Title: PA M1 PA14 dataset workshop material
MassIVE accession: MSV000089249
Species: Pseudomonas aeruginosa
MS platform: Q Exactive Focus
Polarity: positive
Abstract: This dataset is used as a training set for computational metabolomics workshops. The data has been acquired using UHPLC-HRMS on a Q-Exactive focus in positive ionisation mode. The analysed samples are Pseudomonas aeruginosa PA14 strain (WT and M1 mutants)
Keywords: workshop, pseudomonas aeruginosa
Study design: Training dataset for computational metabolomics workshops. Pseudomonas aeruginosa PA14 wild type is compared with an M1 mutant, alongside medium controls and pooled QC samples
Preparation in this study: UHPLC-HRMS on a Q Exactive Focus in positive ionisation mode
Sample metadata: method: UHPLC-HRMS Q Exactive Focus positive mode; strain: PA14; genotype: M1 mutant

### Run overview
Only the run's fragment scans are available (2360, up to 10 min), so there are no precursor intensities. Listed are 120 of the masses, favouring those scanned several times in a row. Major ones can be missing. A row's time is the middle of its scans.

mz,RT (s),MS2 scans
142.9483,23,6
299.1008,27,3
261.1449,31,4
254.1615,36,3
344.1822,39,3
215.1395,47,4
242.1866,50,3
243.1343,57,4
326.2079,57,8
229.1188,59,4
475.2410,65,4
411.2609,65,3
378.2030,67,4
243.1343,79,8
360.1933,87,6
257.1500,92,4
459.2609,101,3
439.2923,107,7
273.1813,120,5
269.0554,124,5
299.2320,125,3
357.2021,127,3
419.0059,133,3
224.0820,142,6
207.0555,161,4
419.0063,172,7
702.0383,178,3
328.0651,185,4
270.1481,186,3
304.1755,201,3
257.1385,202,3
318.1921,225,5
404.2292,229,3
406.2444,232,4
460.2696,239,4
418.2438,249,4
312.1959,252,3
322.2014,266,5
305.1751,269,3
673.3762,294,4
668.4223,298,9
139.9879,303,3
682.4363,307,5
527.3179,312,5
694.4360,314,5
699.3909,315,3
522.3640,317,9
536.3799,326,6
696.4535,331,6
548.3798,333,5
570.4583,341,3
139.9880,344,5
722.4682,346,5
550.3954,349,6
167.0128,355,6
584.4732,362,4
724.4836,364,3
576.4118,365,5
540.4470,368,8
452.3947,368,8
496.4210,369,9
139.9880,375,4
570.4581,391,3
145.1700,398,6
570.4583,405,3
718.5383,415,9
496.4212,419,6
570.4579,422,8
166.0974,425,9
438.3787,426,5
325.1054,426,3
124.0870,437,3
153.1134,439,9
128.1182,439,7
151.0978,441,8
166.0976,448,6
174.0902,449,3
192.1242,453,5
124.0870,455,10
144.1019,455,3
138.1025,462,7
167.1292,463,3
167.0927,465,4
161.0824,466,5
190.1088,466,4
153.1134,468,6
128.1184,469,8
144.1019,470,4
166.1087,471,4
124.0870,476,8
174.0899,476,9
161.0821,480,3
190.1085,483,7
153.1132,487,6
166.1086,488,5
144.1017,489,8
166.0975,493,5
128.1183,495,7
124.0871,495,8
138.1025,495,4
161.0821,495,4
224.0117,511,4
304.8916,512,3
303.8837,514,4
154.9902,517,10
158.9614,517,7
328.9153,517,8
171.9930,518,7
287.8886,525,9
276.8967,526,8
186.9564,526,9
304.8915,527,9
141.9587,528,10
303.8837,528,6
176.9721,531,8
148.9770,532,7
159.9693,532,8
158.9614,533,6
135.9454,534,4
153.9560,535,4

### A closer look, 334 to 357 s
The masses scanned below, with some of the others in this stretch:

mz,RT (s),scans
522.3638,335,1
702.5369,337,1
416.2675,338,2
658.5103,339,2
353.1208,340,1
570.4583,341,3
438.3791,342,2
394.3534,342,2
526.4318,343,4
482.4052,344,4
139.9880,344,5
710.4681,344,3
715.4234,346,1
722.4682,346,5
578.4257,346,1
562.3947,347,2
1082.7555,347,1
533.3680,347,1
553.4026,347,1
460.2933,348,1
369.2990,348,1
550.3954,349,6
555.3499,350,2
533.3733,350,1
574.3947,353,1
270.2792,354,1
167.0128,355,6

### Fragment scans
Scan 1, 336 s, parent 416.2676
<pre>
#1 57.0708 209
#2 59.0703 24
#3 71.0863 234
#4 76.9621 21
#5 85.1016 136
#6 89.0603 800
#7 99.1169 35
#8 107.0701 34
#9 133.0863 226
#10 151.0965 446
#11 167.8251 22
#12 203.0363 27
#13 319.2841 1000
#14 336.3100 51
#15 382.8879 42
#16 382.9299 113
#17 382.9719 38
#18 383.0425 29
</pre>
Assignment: [M+NH4]+ of C18H38O7S; a weak lead is 2-[2-(2-dodecoxyethoxy)ethoxy]ethyl hydrogen sulfate, CCCCCCCCCCCCOCCOCCOCCOS(=O)(=O)O or something close to it. Class: Organic sulfuric acids and derivatives.
Peaks:
  319.2841 C18H39O4+ (loss of H3NO3S)
  151.0965 C6H15O4+
  133.0863 C6H13O3+
  89.0603 C4H9O2+
  85.1016 C6H13+
  71.0863 C5H11+
  57.0708 C4H9+

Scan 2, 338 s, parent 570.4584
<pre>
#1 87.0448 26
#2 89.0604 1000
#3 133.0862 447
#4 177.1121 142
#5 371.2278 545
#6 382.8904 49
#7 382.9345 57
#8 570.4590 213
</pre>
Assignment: C29H64NO9+; most likely C29H60O9 as [M+NH4]+. No structure assigned. Class: Organooxygen compounds.
Candidates for C29H60O9 [M+NH4]+, with the chance of each:
  26% CCCCCCCCCCCC(C)OCCOCCOCCOCCOCCOCCOCCOCCO
  14% CCCCCCCCCCCCCOCCOCCOCCOCCOCCOCCOCCOCCO
  4% CCCCCCCCCCC(CC)OCCOCCOCCOCCOCCOCCOCCOCCO (in silico)
  3% CCCCCCC(CCCCCC)OCCOCCOCCOCCOCCOCCOCCOCCO (in silico)
  53% none of these
Peaks:
  570.4590 C29H64NO9+ (precursor)
  371.2278 C16H35O9+ (loss of C13H29N)
  177.1121 C8H17O4+
  133.0862 C6H13O3+
  89.0604 C4H9O2+

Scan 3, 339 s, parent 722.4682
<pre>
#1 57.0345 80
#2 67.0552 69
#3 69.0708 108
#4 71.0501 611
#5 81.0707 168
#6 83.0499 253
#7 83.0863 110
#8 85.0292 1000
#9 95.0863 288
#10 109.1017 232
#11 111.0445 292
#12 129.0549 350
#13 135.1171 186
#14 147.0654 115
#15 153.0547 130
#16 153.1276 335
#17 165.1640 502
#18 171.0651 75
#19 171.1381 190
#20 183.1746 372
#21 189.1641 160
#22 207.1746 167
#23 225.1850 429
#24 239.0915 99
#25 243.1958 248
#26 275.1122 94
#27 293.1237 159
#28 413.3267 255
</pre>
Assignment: C36H68NO13+; most likely C36H64O13 as [M+NH4]+. No structure assigned.
Peaks:
  413.3267 C24H45O5+
  293.1237 C12H21O8+
  243.1958 C14H27O3+
  239.0915 C12H15O5+
  225.1850 C14H25O2+
  207.1746 C14H23O+
  189.1641 C14H21+
  183.1746 C12H23O+
  171.1381 C10H19O2+
  171.0651 C8H11O4+
  165.1640 C12H21+
  153.1276 C10H17O+
  153.0547 C8H9O3+
  147.0654 C6H11O4+
  135.1171 C10H15+
  129.0549 C6H9O3+
  111.0445 C6H7O2+
  109.1017 C8H13+
  95.0863 C7H11+
  85.0292 C4H5O2+
  83.0863 C6H11+
  83.0499 C5H7O+
  81.0707 C6H9+
  71.0501 C4H7O+
  69.0708 C5H9+
  67.0552 C5H7+
  57.0345 C3H5O+

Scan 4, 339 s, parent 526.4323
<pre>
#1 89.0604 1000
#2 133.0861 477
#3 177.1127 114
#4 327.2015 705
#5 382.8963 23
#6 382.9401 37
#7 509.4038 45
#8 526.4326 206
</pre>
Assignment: C27H60NO8+; most likely C27H56O8 as [M+NH4]+. No structure assigned.
Candidates for C27H56O8 [M+NH4]+, with the chance of each:
  19% CCCCCCCCCCCCCOCCOCCOCCOCCOCCOCCOCCO
  10% CCCCCCCCCCCC(C)OCCOCCOCCOCCOCCOCCOCCO (in silico)
  71% none of these
Peaks:
  526.4326 C27H60NO8+ (precursor)
  327.2015 C14H31O8+ (loss of C13H29N)

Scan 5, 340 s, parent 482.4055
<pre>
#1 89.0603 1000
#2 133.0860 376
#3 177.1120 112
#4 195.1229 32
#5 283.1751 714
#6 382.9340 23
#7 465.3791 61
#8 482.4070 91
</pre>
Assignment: C25H56NO7+; most likely C25H52O7 as [M+NH4]+. No structure assigned. Class: Organooxygen compounds.
Candidates for C25H52O7 [M+NH4]+, with the chance of each:
  28% CCCCCCCCCCCCCOCCOCCOCCOCCOCCOCCO
  6% CCCCCCCCCCCC(C)OCCOCCOCCOCCOCCOCCO (in silico)
  66% none of these
Peaks:
  482.4070 C25H56NO7+ (precursor)
  465.3791 C25H53O7+ (loss of NH3)
  283.1751 C12H27O7+ (loss of C13H29N)

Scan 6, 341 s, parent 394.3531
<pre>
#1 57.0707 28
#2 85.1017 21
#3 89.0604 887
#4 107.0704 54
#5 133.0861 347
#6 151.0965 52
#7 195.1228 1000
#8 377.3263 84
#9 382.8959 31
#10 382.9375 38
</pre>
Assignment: C21H48NO5+; most likely C21H44O5 as [M+NH4]+. No structure assigned. Class: Organooxygen compounds.
Candidates for C21H44O5 [M+NH4]+, with the chance of each:
  13% 2-[2-[2-(2-tridecoxyethoxy)ethoxy]ethoxy]ethanol, CCCCCCCCCCCCCOCCOCCOCCOCCO
  6% 2-[2-[2-(2-tridecan-7-yloxyethoxy)ethoxy]ethoxy]ethanol, CCCCCCC(CCCCCC)OCCOCCOCCOCCO
  4% CCCCCCCCCCCC(C)OCCOCCOCCOCCO (in silico)
  77% none of these
Peaks:
  377.3263 C21H45O5+ (loss of NH3)
  195.1228 C8H19O5+ (loss of C13H29N)
  151.0965 C6H15O4+
  107.0704 C4H11O3+

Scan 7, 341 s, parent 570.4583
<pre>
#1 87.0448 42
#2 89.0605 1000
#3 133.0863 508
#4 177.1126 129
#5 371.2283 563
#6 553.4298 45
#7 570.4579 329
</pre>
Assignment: C29H64NO9+; most likely C29H60O9 as [M+NH4]+. No structure assigned. Class: Organooxygen compounds.
Candidates for C29H60O9 [M+NH4]+, with the chance of each:
  26% CCCCCCCCCCCC(C)OCCOCCOCCOCCOCCOCCOCCOCCO
  14% CCCCCCCCCCCCCOCCOCCOCCOCCOCCOCCOCCOCCO
  4% CCCCCCCCCCC(CC)OCCOCCOCCOCCOCCOCCOCCOCCO (in silico)
  3% CCCCCCC(CCCCCC)OCCOCCOCCOCCOCCOCCOCCOCCO (in silico)
  53% none of these
Peaks:
  570.4579 C29H64NO9+ (precursor)
  371.2283 C16H35O9+ (loss of C13H29N)
  177.1126 C8H17O4+
  133.0863 C6H13O3+
  89.0605 C4H9O2+
  87.0448 C4H7O2+

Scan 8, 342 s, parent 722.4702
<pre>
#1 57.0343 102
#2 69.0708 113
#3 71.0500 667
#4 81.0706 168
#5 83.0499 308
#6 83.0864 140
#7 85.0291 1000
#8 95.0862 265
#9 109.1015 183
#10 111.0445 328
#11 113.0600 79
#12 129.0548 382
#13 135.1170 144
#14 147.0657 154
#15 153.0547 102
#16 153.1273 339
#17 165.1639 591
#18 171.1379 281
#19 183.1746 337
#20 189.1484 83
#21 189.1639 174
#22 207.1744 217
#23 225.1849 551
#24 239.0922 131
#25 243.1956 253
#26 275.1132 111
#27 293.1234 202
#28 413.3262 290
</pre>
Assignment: C36H68NO13+; most likely C36H64O13 as [M+NH4]+. No structure assigned.
Peaks:
  413.3262 C24H45O5+
  293.1234 C12H21O8+
  275.1132 C12H19O7+
  243.1956 C14H27O3+
  239.0922 C12H15O5+
  225.1849 C14H25O2+
  207.1744 C14H23O+
  189.1639 C14H21+
  189.1484 C10H21O3+
  183.1746 C12H23O+
  171.1379 C10H19O2+
  165.1639 C12H21+
  153.1273 C10H17O+
  153.0547 C8H9O3+
  147.0657 C6H11O4+
  135.1170 C10H15+
  129.0548 C6H9O3+
  113.0600 C6H9O2+
  111.0445 C6H7O2+
  109.1015 C8H13+
  95.0862 C7H11+
  85.0291 C4H5O2+
  83.0864 C6H11+
  83.0499 C5H7O+
  81.0706 C6H9+
  71.0500 C4H7O+
  69.0708 C5H9+
  57.0343 C3H5O+

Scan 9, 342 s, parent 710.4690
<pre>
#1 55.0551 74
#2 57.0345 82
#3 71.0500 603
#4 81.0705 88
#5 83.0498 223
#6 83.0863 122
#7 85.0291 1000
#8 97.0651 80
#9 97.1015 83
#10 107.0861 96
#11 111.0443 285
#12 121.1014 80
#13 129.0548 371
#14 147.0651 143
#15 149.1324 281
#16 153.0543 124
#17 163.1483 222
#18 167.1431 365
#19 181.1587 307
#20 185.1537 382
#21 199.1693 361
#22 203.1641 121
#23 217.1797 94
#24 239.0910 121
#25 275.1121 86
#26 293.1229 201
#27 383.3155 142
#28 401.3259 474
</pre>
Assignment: C35H68NO13+; most likely C35H64O13 as [M+NH4]+. No structure assigned.
Candidates for C35H64O13 [M+NH4]+, with the chance of each:
  8% CCCCCCCCCC(CC(=O)O)OC(=O)CC(CCCCCCCC)OC1OC(C)C(O)C(O)C1OC1OC(C)C(O)C(O)C1O (in silico)
  3% CCCCCCCCCC(CC(=O)OC(CCCCCCCC)CC(=O)O)OC1OC(C)C(O)C(O)C1OC1OC(C)C(O)C(O)C1O (in silico)
  89% none of these
Peaks:
  401.3259 C23H45O5+
  383.3155 C23H43O4+
  293.1229 C12H21O8+
  217.1797 C12H25O3+
  203.1641 C11H23O3+
  199.1693 C12H23O2+
  185.1537 C11H21O2+
  181.1587 C12H21O+
  167.1431 C11H19O+
  163.1483 C12H19+
  153.0543 C8H9O3+
  149.1324 C11H17+
  147.0651 C6H11O4+
  129.0548 C6H9O3+
  121.1014 C9H13+
  111.0443 C6H7O2+
  107.0861 C8H11+
  97.1015 C7H13+
  97.0651 C6H9O+
  85.0291 C4H5O2+
  83.0863 C6H11+
  83.0498 C5H7O+
  81.0705 C6H9+
  71.0500 C4H7O+
  57.0345 C3H5O+
  55.0551 C4H7+

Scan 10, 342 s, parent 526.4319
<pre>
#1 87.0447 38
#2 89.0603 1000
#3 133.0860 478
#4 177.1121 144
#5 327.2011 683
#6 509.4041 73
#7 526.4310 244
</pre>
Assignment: C27H60NO8+; most likely C27H56O8 as [M+NH4]+. No structure assigned. Class: Organooxygen compounds.
Candidates for C27H56O8 [M+NH4]+, with the chance of each:
  19% CCCCCCCCCCCCCOCCOCCOCCOCCOCCOCCOCCO
  10% CCCCCCCCCCCC(C)OCCOCCOCCOCCOCCOCCOCCO (in silico)
  71% none of these
Peaks:
  526.4310 C27H60NO8+ (precursor)
  327.2011 C14H31O8+ (loss of C13H29N)

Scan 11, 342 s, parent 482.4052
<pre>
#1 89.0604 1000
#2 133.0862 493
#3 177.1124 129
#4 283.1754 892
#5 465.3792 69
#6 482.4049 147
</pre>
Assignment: C25H56NO7+; most likely C25H52O7 as [M+NH4]+. No structure assigned. Class: Organooxygen compounds.
Candidates for C25H52O7 [M+NH4]+, with the chance of each:
  28% CCCCCCCCCCCCCOCCOCCOCCOCCOCCOCCO
  6% CCCCCCCCCCCC(C)OCCOCCOCCOCCOCCOCCO (in silico)
  66% none of these
Peaks:
  482.4049 C25H56NO7+ (precursor)
  465.3792 C25H53O7+ (loss of NH3)
  283.1754 C12H27O7+ (loss of C13H29N)

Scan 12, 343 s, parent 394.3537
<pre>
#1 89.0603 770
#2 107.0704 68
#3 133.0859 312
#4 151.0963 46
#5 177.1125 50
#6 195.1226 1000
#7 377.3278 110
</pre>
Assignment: C21H48NO5+; most likely C21H44O5 as [M+NH4]+. No structure assigned. Class: Organooxygen compounds.
Candidates for C21H44O5 [M+NH4]+, with the chance of each:
  13% 2-[2-[2-(2-tridecoxyethoxy)ethoxy]ethoxy]ethanol, CCCCCCCCCCCCCOCCOCCOCCOCCO
  6% 2-[2-[2-(2-tridecan-7-yloxyethoxy)ethoxy]ethoxy]ethanol, CCCCCCC(CCCCCC)OCCOCCOCCOCCO
  4% CCCCCCCCCCCC(C)OCCOCCOCCOCCO (in silico)
  77% none of these
Peaks:
  377.3278 C21H45O5+ (loss of NH3)
  195.1226 C8H19O5+ (loss of C13H29N)
  151.0963 C6H15O4+
  107.0704 C4H11O3+

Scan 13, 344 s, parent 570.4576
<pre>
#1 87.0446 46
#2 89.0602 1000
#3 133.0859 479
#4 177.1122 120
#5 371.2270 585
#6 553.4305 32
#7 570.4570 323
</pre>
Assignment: C29H64NO9+; most likely C29H60O9 as [M+NH4]+. No structure assigned. Class: Organooxygen compounds.
Candidates for C29H60O9 [M+NH4]+, with the chance of each:
  26% CCCCCCCCCCCC(C)OCCOCCOCCOCCOCCOCCOCCOCCO
  14% CCCCCCCCCCCCCOCCOCCOCCOCCOCCOCCOCCOCCO
  4% CCCCCCCCCCC(CC)OCCOCCOCCOCCOCCOCCOCCOCCO (in silico)
  3% CCCCCCC(CCCCCC)OCCOCCOCCOCCOCCOCCOCCOCCO (in silico)
  53% none of these
Peaks:
  570.4570 C29H64NO9+ (precursor)
  177.1122 C8H17O4+
  133.0859 C6H13O3+
  89.0602 C4H9O2+
  87.0446 C4H7O2+

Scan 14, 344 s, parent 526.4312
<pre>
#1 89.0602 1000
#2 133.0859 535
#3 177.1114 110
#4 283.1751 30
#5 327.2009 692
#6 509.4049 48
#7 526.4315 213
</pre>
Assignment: C27H60NO8+; most likely C27H56O8 as [M+NH4]+. No structure assigned.
Candidates for C27H56O8 [M+NH4]+, with the chance of each:
  19% CCCCCCCCCCCCCOCCOCCOCCOCCOCCOCCOCCO
  10% CCCCCCCCCCCC(C)OCCOCCOCCOCCOCCOCCOCCO (in silico)
  71% none of these
Peaks:
  526.4315 C27H60NO8+ (precursor)
  509.4049 C27H57O8+ (loss of NH3)

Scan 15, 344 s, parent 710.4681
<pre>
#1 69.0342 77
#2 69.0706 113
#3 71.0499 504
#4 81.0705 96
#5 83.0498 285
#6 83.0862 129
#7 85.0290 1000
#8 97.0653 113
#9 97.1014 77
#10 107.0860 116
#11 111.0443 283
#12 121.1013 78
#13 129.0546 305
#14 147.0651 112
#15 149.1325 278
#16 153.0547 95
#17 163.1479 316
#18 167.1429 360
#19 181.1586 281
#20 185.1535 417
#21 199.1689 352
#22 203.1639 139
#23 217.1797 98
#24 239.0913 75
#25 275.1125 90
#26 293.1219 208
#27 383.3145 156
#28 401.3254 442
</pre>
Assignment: Ion formula C35H68NO13+; adduct and structure open.
Peaks:
  293.1219 C22H15N+•
  275.1125 C12H19O7+
  239.0913 C12H15O5+
  217.1797 C12H25O3+
  203.1639 C11H23O3+
  199.1689 C12H23O2+
  185.1535 C11H21O2+
  181.1586 C12H21O+
  167.1429 C11H19O+
  163.1479 C12H19+
  153.0547 C8H9O3+
  149.1325 C11H17+
  147.0651 C6H11O4+
  129.0546 C6H9O3+
  121.1013 C9H13+
  111.0443 C6H7O2+
  107.0860 C8H11+
  97.1014 C7H13+
  97.0653 C6H9O+
  85.0290 C4H5O2+
  83.0862 C6H11+
  83.0498 C5H7O+
  81.0705 C6H9+
  71.0499 C4H7O+
  69.0706 C5H9+
  69.0342 C4H5O+

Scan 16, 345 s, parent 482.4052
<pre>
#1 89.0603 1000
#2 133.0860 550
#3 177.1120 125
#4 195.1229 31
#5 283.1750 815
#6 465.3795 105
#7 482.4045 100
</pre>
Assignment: C25H56NO7+; most likely C25H52O7 as [M+NH4]+. No structure assigned. Class: Organooxygen compounds.
Candidates for C25H52O7 [M+NH4]+, with the chance of each:
  28% CCCCCCCCCCCCCOCCOCCOCCOCCOCCOCCO
  6% CCCCCCCCCCCC(C)OCCOCCOCCOCCOCCOCCO (in silico)
  66% none of these
Peaks:
  482.4045 C25H56NO7+ (precursor)
  465.3795 C25H53O7+ (loss of NH3)
  283.1750 C12H27O7+ (loss of C13H29N)

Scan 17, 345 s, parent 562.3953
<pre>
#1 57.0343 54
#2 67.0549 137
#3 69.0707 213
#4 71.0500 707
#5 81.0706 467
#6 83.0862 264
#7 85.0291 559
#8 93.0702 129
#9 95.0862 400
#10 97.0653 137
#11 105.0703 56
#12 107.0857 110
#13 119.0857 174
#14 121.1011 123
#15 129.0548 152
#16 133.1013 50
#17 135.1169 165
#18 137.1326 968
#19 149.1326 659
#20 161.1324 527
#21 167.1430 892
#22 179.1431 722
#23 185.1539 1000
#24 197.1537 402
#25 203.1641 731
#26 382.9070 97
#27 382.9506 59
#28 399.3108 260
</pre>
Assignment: C29H56NO9+; most likely C29H52O9 as [M+NH4]+. No structure assigned.
Peaks:
  399.3108 C23H43O5+ (loss of C6H13NO4)
  203.1641 C11H23O3+
  197.1537 C12H21O2+
  185.1539 C11H21O2+
  179.1431 C12H19O+
  167.1430 C11H19O+
  161.1324 C12H17+
  149.1326 C11H17+
  137.1326 C10H17+
  135.1169 C10H15+
  133.1013 C10H13+
  129.0548 C6H9O3+
  121.1011 C9H13+
  119.0857 C9H11+
  107.0857 C8H11+
  105.0703 C8H9+
  97.0653 C6H9O+
  95.0862 C7H11+
  93.0702 C7H9+
  85.0291 C4H5O2+
  83.0862 C6H11+
  81.0706 C6H9+
  71.0500 C4H7O+
  69.0707 C5H9+
  67.0549 C5H7+
  57.0343 C3H5O+

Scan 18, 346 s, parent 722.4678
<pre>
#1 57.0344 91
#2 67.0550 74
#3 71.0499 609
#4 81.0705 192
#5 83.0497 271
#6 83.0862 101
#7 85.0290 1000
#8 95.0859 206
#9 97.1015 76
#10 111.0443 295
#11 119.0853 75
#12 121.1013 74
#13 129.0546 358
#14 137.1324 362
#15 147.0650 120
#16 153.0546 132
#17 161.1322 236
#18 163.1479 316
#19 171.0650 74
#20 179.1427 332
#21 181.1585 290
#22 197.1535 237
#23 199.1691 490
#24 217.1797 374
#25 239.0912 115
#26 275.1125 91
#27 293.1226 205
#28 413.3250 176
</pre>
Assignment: C36H68NO13+; most likely C36H64O13 as [M+NH4]+. No structure assigned.
Peaks:
  275.1125 C12H19O7+
  239.0912 C12H15O5+
  217.1797 C12H25O3+
  199.1691 C12H23O2+
  197.1535 C12H21O2+
  181.1585 C12H21O+
  179.1427 C12H19O+
  171.0650 C8H11O4+
  163.1479 C12H19+
  161.1322 C12H17+
  153.0546 C8H9O3+
  147.0650 C6H11O4+
  137.1324 C10H17+
  129.0546 C6H9O3+
  121.1013 C9H13+
  119.0853 C9H11+
  111.0443 C6H7O2+
  97.1015 C7H13+
  95.0859 C7H11+
  85.0290 C4H5O2+
  83.0862 C6H11+
  83.0497 C5H7O+
  81.0705 C6H9+
  71.0499 C4H7O+
  67.0550 C5H7+
  57.0344 C3H5O+

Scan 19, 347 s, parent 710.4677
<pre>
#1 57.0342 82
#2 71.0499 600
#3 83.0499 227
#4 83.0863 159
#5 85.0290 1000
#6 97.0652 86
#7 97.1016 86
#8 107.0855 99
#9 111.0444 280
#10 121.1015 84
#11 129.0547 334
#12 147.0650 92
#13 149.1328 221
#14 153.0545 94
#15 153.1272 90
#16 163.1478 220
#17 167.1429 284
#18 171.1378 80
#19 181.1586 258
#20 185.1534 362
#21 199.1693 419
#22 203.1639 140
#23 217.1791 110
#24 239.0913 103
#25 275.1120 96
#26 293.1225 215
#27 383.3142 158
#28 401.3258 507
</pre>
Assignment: C35H68NO13+; most likely C35H64O13 as [M+NH4]+. No structure assigned.
Candidates for C35H64O13 [M+NH4]+, with the chance of each:
  8% CCCCCCCCCC(CC(=O)O)OC(=O)CC(CCCCCCCC)OC1OC(C)C(O)C(O)C1OC1OC(C)C(O)C(O)C1O (in silico)
  3% CCCCCCCCCC(CC(=O)OC(CCCCCCCC)CC(=O)O)OC1OC(C)C(O)C(O)C1OC1OC(C)C(O)C(O)C1O (in silico)
  89% none of these
Peaks:
  401.3258 C23H45O5+
  239.0913 C12H15O5+
  203.1639 C11H23O3+
  199.1693 C12H23O2+
  185.1534 C11H21O2+
  181.1586 C12H21O+
  171.1378 C10H19O2+
  167.1429 C11H19O+
  163.1478 C12H19+
  153.1272 C10H17O+
  153.0545 C8H9O3+
  149.1328 C11H17+
  147.0650 C6H11O4+
  129.0547 C6H9O3+
  121.1015 C9H13+
  111.0444 C6H7O2+
  107.0855 C8H11+
  97.1016 C7H13+
  97.0652 C6H9O+
  85.0290 C4H5O2+
  83.0863 C6H11+
  83.0499 C5H7O+
  71.0499 C4H7O+
  57.0342 C3H5O+

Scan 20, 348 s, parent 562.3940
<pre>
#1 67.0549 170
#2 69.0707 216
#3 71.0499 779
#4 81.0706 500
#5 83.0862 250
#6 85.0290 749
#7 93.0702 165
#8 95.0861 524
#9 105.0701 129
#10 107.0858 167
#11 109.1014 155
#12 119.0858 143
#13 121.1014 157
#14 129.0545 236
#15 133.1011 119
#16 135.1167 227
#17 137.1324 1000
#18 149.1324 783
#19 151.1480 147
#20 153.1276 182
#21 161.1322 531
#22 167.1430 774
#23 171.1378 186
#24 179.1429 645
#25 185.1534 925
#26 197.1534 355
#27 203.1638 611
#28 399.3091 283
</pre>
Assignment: C29H56NO9+; most likely C29H52O9 as [M+NH4]+. No structure assigned.
Peaks:
  197.1534 C12H21O2+
  185.1534 C11H21O2+
  179.1429 C12H19O+
  171.1378 C10H19O2+
  167.1430 C11H19O+
  161.1322 C12H17+
  153.1276 C10H17O+
  151.1480 C11H19+
  149.1324 C11H17+
  137.1324 C10H17+
  135.1167 C10H15+
  133.1011 C10H13+
  129.0545 C6H9O3+
  121.1014 C9H13+
  119.0858 C9H11+
  109.1014 C8H13+
  107.0858 C8H11+
  105.0701 C8H9+
  95.0861 C7H11+
  93.0702 C7H9+
  85.0290 C4H5O2+
  83.0862 C6H11+
  81.0706 C6H9+
  71.0499 C4H7O+
  69.0707 C5H9+
  67.0549 C5H7+

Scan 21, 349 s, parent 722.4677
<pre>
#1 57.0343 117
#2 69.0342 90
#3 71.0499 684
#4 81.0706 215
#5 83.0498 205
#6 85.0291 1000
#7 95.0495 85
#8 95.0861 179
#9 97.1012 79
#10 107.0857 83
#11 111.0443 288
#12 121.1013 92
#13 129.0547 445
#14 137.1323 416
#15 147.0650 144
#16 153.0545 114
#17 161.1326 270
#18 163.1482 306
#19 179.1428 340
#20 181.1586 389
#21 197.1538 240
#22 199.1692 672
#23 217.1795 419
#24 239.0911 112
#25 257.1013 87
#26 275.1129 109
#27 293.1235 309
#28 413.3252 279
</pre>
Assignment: C36H68NO13+; most likely C36H64O13 as [M+NH4]+. No structure assigned.
Peaks:
  293.1235 C12H21O8+
  275.1129 C12H19O7+
  199.1692 C12H23O2+
  197.1538 C12H21O2+
  181.1586 C12H21O+
  179.1428 C12H19O+
  163.1482 C12H19+
  161.1326 C12H17+
  153.0545 C8H9O3+
  147.0650 C6H11O4+
  137.1323 C10H17+
  129.0547 C6H9O3+
  121.1013 C9H13+
  111.0443 C6H7O2+
  107.0857 C8H11+
  97.1012 C7H13+
  95.0861 C7H11+
  95.0495 C6H7O+
  85.0291 C4H5O2+
  83.0498 C5H7O+
  81.0706 C6H9+
  71.0499 C4H7O+
  69.0342 C4H5O+
  57.0343 C3H5O+

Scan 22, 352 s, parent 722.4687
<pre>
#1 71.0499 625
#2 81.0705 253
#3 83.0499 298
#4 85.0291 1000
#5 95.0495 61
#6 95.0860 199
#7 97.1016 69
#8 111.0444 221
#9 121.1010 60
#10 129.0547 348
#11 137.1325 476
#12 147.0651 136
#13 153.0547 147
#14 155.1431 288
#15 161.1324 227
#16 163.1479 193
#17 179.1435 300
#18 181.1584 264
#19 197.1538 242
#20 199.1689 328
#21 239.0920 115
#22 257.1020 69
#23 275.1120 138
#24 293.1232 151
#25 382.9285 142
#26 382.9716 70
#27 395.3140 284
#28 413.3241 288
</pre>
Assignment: C36H68NO13+; most likely C36H64O13 as [M+NH4]+. No structure assigned.
Peaks:
  293.1232 C12H21O8+
  257.1020 C12H17O6+
  239.0920 C12H15O5+
  199.1689 C12H23O2+
  197.1538 C12H21O2+
  181.1584 C12H21O+
  179.1435 C12H19O+
  163.1479 C12H19+
  161.1324 C12H17+
  155.1431 C10H19O+
  153.0547 C8H9O3+
  147.0651 C6H11O4+
  137.1325 C10H17+
  129.0547 C6H9O3+
  121.1010 C9H13+
  111.0444 C6H7O2+
  97.1016 C7H13+
  95.0860 C7H11+
  95.0495 C6H7O+
  85.0291 C4H5O2+
  83.0499 C5H7O+
  81.0705 C6H9+
  71.0499 C4H7O+

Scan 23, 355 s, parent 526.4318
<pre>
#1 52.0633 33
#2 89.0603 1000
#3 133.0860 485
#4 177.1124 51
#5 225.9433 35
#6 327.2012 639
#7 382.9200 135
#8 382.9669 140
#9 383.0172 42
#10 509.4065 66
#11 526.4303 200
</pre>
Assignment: C27H60NO8+; most likely C27H56O8 as [M+NH4]+. No structure assigned.
Candidates for C27H56O8 [M+NH4]+, with the chance of each:
  19% CCCCCCCCCCCCCOCCOCCOCCOCCOCCOCCOCCO
  10% CCCCCCCCCCCC(C)OCCOCCOCCOCCOCCOCCOCCO (in silico)
  71% none of these
Peaks:
  526.4303 C27H60NO8+ (precursor)
  509.4065 C27H57O8+ (loss of NH3)
  327.2012 C14H31O8+ (loss of C13H29N)

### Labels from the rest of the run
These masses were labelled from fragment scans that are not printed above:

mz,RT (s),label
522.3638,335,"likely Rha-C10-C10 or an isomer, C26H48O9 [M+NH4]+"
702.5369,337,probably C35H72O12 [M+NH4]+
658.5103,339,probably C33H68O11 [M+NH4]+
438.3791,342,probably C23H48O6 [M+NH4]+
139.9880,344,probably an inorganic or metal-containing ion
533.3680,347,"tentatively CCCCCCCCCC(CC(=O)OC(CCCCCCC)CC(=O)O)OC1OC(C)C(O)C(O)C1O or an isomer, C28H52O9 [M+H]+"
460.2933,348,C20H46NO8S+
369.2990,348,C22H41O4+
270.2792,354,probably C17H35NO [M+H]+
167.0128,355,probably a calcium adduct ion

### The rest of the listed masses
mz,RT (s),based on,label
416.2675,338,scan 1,"tentatively 2-[2-(2-dodecoxyethoxy)ethoxy]ethyl hydrogen sulfate or an isomer, C18H38O7S [M+NH4]+, usually a lab contaminant"
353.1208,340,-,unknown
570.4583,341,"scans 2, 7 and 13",probably C29H60O9 [M+NH4]+
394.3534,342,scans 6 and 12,probably C21H44O5 [M+NH4]+
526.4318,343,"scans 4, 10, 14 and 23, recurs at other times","probably C27H56O8 [M+NH4]+ (perhaps background, or a peak's tail)"
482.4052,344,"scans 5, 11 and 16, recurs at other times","probably C25H52O7 [M+NH4]+ (perhaps background, or a peak's tail)"
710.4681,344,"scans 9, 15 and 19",probably C35H64O13 [M+NH4]+
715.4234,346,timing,probably [M+Na]+ of the molecule that gives 710.4681 (C35H64O13)
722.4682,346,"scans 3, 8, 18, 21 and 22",probably C36H64O13 [M+NH4]+
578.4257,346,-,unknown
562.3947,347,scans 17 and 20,probably C29H52O9 [M+NH4]+
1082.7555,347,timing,probably [2M+NH4]+ of the molecule that gives 533.3680 (C28H52O9)
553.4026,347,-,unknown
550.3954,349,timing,probably [M+NH4]+ of the molecule that gives 533.3680 (C28H52O9)
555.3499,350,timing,probably [M+Na]+ of the molecule that gives 533.3680 (C28H52O9)
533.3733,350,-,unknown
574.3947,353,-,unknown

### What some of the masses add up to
- At 344 s, 2 masses probably come from one molecule, C35H64O13: 710.4681 [M+NH4]+ and 715.4234 [M+Na]+.
- At 347 s, 4 masses probably come from one molecule, tentatively CCCCCCCCCC(CC(=O)OC(CCCCCCC)CC(=O)O)OC1OC(C)C(O)C(O)C1O or an isomer (C28H52O9): 533.3680 [M+H]+, 555.3499 [M+Na]+, 550.3954 [M+NH4]+ and 1082.7555 [2M+NH4]+.